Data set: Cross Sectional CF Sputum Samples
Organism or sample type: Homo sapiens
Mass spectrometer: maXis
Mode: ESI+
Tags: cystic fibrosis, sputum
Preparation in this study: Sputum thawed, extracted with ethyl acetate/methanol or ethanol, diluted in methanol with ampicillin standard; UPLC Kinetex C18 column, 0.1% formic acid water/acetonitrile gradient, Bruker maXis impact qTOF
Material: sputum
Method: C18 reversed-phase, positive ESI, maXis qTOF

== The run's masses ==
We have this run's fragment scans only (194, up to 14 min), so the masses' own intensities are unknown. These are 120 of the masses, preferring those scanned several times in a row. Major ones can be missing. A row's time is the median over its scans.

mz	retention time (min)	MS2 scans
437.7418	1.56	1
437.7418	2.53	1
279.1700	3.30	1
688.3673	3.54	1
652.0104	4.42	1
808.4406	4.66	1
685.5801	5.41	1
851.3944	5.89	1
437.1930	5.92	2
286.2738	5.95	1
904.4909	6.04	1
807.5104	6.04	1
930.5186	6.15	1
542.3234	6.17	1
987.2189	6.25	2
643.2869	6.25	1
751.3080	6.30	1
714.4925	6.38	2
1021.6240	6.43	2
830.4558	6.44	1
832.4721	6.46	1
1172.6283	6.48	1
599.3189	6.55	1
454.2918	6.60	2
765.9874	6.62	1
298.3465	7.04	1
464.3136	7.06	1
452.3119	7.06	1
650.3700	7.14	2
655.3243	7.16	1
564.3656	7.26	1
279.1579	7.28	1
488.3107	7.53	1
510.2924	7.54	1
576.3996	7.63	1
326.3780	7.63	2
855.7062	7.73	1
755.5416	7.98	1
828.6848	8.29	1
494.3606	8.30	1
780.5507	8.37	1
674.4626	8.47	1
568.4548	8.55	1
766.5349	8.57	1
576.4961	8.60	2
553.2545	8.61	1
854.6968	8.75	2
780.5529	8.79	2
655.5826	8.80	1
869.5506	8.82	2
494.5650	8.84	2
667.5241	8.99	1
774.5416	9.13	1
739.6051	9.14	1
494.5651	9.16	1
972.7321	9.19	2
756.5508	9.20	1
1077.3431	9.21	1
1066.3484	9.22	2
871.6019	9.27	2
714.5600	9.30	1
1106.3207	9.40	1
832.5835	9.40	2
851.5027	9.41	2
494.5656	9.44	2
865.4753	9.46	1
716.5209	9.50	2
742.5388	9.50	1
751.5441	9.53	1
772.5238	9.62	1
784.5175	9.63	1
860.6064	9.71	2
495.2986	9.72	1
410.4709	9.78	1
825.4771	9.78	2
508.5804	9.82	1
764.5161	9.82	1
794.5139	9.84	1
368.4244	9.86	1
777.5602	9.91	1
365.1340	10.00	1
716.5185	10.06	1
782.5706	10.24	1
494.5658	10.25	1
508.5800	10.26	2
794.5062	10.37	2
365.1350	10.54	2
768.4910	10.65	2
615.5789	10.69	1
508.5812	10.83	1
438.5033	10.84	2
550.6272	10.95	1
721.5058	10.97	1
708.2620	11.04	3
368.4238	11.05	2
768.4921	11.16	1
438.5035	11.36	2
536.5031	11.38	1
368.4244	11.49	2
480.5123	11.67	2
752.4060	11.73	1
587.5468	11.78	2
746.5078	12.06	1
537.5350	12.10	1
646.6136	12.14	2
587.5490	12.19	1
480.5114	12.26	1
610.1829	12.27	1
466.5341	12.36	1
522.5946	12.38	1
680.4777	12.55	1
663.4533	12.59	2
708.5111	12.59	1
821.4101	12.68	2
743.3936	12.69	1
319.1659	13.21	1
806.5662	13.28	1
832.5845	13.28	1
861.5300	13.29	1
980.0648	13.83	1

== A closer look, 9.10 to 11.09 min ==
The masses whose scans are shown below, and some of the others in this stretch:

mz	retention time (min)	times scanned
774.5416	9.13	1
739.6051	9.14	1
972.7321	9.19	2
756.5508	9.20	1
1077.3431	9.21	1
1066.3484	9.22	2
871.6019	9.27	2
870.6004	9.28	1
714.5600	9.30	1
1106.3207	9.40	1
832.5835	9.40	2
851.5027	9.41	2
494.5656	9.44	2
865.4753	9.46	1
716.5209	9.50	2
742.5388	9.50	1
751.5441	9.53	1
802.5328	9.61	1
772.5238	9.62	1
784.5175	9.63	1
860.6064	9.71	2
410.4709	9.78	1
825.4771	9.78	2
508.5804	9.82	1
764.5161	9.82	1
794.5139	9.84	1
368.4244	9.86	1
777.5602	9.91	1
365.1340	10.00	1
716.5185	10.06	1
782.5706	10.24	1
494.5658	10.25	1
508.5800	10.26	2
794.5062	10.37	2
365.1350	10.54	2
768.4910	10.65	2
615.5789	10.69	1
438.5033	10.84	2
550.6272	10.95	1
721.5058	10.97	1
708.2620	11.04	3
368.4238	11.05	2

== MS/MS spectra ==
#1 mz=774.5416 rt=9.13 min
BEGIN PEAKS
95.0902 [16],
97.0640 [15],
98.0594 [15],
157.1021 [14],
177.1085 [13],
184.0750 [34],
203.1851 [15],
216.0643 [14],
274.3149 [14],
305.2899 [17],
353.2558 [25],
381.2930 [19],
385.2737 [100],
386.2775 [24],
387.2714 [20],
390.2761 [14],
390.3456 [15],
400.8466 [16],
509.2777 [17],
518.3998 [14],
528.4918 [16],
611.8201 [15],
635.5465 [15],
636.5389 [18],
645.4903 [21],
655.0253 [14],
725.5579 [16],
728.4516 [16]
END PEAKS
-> Likely formula C45H76NO7P ([M+H]+, ion C45H77NO7P+).

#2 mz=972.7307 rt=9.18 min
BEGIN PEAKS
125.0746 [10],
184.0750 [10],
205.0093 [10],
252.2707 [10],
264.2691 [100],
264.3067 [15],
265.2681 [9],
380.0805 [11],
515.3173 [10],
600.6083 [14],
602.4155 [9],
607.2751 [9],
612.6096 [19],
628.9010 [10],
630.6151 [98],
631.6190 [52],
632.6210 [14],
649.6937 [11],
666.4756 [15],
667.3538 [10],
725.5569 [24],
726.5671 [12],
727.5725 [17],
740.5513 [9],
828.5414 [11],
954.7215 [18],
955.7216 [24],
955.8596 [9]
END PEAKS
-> Likely formula C54H101NO13 ([M+H]+, ion C54H102NO13+). Likely class: Sphingolipids.
Annotated peaks:
264.2691 C18H34N+
380.0805 C13H18NO12+
515.3173 C34H43O4+
600.6083 C41H78NO+
612.6096 C42H78NO+
630.6151 C42H80NO2+
666.4756 C34H68NO11+
725.5569 C42H77O9+
726.5671 C38H80NO11+
727.5725 C42H79O9+
740.5513 C38H78NO12+
954.7215 C54H100NO12+ (H2O lost)

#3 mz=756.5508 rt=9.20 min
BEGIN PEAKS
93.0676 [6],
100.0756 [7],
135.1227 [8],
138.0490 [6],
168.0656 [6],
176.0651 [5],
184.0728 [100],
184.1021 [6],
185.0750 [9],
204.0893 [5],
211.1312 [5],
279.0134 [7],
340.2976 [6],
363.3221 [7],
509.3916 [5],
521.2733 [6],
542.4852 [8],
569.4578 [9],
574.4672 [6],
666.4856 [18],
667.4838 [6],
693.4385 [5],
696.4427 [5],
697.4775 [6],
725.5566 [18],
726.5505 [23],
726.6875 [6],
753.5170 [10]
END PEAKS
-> Likely formula C42H78NO8P ([M+H]+, ion C42H79NO8P+).
Annotated peaks:
100.0756 C5H10NO+
168.0656 C8H10NO3+
666.4856 C38H69NO6P+ (C4H10O2 lost)
667.4838 C42H68O4P+
697.4775 C39H70O8P+ (C3H9N lost)

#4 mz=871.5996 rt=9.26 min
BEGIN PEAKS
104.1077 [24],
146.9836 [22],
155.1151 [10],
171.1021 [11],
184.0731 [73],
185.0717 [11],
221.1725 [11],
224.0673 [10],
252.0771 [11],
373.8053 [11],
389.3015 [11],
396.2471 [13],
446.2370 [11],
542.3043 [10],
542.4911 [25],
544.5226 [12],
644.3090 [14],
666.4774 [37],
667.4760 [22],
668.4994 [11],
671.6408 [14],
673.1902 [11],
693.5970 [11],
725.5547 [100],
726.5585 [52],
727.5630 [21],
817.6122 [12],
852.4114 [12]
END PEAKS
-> By mass alone: 171.1021 C9H15O3+, 104.1077 C5H14NO+. Often a marker: 104.1077 (choline); isomers are possible.

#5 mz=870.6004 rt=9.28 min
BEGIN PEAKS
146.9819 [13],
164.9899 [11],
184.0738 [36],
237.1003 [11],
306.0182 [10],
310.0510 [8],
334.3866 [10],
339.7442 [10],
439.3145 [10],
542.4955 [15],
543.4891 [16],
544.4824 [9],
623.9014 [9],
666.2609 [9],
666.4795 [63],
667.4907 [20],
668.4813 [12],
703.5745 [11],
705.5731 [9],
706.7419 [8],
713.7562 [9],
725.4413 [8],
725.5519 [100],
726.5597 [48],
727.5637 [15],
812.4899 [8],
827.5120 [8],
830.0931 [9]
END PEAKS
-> Tentative composition C51H85NO8P+.
Annotated peaks:
237.1003 C12H15NO4+•
542.4955 C36H64NO2+
544.4824 C32H67NO3P+
666.4795 C42H67O4P+•
726.5597 C45H77NO4P+ (C6H8O4 lost)

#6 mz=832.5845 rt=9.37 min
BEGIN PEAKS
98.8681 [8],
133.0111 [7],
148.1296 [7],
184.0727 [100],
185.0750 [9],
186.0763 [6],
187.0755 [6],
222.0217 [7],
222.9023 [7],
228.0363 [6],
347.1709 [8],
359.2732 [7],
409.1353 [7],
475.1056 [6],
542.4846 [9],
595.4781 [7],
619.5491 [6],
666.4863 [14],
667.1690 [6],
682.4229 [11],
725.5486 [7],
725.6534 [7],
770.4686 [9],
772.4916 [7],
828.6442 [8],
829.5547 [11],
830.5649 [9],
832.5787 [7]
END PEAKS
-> phosphatidylcholine; PC 40:7; C48H82NO8P; [M+H]+. Sum composition; the individual chains are not resolved.
Annotated peaks:
187.0755 C12H11O2+
725.5486 C42H78O7P+ (C6H5NO lost)
832.5787 precursor

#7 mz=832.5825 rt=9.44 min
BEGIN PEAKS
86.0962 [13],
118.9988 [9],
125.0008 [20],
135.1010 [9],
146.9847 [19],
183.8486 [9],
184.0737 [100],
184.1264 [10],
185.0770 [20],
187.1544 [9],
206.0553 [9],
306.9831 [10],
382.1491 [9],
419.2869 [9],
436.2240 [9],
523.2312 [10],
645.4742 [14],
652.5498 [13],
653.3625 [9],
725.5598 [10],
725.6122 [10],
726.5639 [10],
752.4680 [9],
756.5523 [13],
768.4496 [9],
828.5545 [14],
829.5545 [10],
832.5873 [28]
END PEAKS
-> Likely formula C48H82NO8P ([M+H]+, ion C48H83NO8P+).
Annotated peaks:
86.0962 C5H12N+
125.0008 C2H6O4P+
135.1010 C6H15O3+
146.9847 C4H4O4P+
725.5598 C46H78O4P+ (C2H5NO4 lost)
725.6122 C47H81O5+ (CH2NO3P lost)
756.5523 C42H79NO8P+ (C6H4 lost)
832.5873 precursor

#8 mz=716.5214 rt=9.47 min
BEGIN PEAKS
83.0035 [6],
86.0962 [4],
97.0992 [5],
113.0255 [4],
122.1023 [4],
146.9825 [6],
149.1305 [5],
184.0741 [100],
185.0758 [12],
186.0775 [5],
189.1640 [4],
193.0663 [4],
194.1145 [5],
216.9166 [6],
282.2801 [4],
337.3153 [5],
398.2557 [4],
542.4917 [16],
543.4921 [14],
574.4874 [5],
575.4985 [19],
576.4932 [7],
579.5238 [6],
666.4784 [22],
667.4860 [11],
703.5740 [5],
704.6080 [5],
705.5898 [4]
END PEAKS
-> Composition C39H75NO8P+; not identified further. Likely class: Glycerophospholipids.
Annotated peaks:
189.1640 C14H21+
282.2801 C18H36NO+
542.4917 C36H64NO2+
543.4921 C33H68O3P+ (C6H7NO5 lost)

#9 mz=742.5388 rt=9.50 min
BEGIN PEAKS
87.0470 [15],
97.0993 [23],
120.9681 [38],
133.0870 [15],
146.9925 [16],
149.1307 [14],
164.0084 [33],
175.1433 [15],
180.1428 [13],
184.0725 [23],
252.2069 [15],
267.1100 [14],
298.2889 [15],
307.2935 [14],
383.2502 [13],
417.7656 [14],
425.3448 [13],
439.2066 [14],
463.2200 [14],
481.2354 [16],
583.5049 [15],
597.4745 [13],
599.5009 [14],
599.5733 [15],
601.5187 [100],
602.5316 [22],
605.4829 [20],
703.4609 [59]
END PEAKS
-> Composition C41H77NO8P+; not identified further.

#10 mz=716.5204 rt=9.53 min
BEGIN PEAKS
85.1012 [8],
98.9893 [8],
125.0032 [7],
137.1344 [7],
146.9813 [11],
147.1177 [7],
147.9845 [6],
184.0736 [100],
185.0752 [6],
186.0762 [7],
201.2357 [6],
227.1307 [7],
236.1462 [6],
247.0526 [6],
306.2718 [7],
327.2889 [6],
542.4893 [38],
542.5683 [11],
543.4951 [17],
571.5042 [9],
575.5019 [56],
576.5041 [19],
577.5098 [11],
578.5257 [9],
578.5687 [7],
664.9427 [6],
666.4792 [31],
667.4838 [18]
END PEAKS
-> Composition C39H75NO8P+; not identified further. Likely class: Glycerophospholipids.
Annotated peaks:
85.1012 C6H13+
147.1177 C11H15+
327.2889 C20H39O3+
542.5683 C38H72N+ (CH3O8P lost)
571.5042 C38H67O3+
575.5019 C37H67O4+ (C2H8NO4P lost)

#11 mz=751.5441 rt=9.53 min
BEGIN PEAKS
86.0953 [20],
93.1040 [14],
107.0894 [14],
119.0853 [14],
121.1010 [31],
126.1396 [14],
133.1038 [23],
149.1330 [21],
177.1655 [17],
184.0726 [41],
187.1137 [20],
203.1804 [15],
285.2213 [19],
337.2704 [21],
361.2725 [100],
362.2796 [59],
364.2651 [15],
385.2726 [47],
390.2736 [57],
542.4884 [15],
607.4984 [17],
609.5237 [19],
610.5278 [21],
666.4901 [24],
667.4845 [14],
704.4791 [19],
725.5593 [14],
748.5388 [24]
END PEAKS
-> Tentative composition C43H77NO7P+. What was isolated is the M+1 isotope of that ion.

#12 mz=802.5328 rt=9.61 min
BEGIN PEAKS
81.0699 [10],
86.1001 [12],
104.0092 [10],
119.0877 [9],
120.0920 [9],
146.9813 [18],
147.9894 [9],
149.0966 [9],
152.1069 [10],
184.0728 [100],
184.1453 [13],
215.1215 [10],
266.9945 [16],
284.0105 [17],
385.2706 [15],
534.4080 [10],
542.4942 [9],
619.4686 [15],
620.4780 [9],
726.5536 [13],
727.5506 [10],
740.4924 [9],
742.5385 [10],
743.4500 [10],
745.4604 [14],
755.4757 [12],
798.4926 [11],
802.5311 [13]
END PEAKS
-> Tentative composition C44H78NNaO8P+. This ion alone may not settle the call.
Annotated peaks:
81.0699 C6H9+
146.9813 C2H5NaO4P+
149.0966 C10H13O+
152.1069 C9H14NO+
266.9945 C10H6NO6P+•
745.4604 C40H69NNaO8P+•
802.5311 precursor

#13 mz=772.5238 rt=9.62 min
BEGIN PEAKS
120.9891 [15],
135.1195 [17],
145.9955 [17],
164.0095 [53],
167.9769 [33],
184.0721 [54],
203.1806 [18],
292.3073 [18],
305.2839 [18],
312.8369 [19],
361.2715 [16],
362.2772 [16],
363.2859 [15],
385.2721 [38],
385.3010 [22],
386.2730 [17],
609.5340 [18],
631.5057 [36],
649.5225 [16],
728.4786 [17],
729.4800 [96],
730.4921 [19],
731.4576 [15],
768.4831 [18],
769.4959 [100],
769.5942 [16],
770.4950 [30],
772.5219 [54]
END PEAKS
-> Tentative composition C43H76NNaO7P+.
Annotated peaks:
120.9891 C4H2NaO3+
203.1806 C15H23+
305.2839 C21H37O+
363.2859 C21H40NaO3+
609.5340 C38H74O3P+ (C5H2NNaO4 lost)
631.5057 C41H68NaO3+ (C2H8NO4P lost)
728.4786 C41H70NaO7P+•
729.4800 C41H71NaO7P+ (C2H5N lost)
730.4921 C41H72NaO7P+•
772.5219 precursor

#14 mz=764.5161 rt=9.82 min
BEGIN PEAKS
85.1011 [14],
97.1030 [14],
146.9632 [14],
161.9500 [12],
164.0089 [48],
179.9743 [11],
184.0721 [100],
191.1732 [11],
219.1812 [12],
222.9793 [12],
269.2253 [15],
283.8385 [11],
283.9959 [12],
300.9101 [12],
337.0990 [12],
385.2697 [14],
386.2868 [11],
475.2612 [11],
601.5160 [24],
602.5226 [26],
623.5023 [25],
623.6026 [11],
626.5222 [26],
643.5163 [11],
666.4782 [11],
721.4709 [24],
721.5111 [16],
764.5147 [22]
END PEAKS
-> Losses from the precursor: HNCO to 721.5111. By mass alone: 85.1011 C6H13+.

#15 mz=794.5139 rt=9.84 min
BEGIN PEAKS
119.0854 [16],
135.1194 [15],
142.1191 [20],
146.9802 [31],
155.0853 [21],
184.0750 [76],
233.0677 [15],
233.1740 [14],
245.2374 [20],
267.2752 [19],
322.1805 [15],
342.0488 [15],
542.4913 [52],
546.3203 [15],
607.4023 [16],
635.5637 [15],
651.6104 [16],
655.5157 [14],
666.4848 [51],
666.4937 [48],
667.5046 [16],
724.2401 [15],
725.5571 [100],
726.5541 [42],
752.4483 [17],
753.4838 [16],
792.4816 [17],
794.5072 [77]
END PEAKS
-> By mass alone: 155.0853 C12H11+, 119.0854 C9H11+.

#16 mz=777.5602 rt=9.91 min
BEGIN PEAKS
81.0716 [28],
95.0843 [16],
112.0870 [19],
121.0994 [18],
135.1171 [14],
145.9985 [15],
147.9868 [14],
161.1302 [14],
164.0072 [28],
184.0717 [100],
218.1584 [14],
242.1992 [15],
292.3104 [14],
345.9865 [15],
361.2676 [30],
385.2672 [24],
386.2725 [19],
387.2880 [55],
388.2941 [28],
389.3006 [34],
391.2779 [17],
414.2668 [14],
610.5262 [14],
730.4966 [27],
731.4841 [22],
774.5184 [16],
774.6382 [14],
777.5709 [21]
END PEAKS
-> By mass alone: 135.1171 C10H15+.

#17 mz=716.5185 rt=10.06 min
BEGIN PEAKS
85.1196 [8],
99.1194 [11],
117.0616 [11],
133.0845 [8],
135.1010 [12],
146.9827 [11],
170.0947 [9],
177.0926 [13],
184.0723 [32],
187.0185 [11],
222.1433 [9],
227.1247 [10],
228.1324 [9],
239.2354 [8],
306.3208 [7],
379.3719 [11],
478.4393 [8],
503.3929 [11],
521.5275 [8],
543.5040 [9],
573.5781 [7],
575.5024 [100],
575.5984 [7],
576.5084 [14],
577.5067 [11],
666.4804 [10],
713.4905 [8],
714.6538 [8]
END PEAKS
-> Tentative composition C39H75NO8P+. Likely class: Glycerophospholipids.
Annotated peaks:
135.1010 C6H15O3+
170.0947 C5H17NO3P+
239.2354 C16H31O+
478.4393 C27H61NO3P+
521.5275 C35H69O2+ (C4H6NO6P lost)
575.5024 C37H67O4+ (C2H8NO4P lost)

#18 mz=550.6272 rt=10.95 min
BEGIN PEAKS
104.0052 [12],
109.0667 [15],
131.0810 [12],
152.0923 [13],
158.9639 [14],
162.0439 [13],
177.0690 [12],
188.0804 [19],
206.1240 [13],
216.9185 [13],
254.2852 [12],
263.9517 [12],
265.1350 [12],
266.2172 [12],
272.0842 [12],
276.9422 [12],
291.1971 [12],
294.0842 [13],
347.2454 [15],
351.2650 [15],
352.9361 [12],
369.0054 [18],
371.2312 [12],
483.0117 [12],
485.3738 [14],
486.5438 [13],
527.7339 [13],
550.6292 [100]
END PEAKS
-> Tentative composition C38H80N+. Some main peaks are unassigned, so the spectrum may be mixed.

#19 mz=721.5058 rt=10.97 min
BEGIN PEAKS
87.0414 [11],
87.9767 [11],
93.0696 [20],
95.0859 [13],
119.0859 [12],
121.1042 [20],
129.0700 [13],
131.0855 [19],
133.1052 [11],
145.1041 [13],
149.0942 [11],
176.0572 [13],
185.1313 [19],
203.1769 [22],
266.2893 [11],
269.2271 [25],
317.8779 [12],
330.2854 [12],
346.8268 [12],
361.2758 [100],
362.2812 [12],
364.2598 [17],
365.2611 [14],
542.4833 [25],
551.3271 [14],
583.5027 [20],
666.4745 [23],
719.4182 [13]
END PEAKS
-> By mass alone: 131.0855 C10H11+, 129.0700 C10H9+, 119.0859 C9H11+, 95.0859 C7H11+, 93.0696 C7H9+.

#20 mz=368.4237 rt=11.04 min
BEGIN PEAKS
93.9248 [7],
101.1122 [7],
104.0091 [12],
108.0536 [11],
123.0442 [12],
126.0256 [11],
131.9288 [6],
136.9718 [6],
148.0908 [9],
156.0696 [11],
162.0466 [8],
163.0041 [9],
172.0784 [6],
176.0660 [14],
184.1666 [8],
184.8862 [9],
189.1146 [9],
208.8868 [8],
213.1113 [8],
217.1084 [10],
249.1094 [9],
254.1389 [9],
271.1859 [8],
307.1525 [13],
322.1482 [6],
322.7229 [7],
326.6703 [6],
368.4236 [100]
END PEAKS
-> Tentative composition C25H54N+. A better scan would help confirm this.

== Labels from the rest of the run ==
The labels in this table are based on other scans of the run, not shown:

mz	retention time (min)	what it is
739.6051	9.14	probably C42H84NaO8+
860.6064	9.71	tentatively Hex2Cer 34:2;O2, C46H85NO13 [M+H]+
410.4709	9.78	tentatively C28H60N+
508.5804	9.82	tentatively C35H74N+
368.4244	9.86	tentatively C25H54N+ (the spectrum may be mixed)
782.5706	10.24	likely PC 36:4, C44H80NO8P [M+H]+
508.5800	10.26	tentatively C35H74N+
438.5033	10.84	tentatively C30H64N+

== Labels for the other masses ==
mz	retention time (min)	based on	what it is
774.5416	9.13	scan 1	probably C45H76NO7P [M+H]+
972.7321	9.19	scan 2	probably C54H101NO13 [M+H]+
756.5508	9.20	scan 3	probably C42H78NO8P [M+H]+
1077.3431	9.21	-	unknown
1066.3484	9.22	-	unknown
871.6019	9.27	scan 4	unknown
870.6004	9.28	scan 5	tentatively C51H85NO8P+
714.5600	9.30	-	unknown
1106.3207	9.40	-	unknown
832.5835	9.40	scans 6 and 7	PC 40:7, C48H82NO8P [M+H]+
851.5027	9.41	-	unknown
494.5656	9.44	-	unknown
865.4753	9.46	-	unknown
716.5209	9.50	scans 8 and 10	C39H75NO8P+
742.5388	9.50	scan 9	probably C41H77NO8P+
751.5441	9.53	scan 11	perhaps an isotope peak of C43H77NO7P+
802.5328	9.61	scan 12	tentatively C44H78NNaO8P+
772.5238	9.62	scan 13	tentatively C43H76NNaO7P+
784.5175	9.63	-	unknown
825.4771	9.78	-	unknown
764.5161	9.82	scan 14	unknown
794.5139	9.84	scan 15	unknown
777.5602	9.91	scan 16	unknown
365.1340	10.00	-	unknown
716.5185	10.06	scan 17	tentatively C39H75NO8P+
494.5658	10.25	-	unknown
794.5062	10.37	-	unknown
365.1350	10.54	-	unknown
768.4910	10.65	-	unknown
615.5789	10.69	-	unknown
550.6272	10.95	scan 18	tentatively C38H80N+ (the spectrum may be mixed)
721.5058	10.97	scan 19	unknown
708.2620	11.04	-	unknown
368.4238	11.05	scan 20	tentatively C25H54N+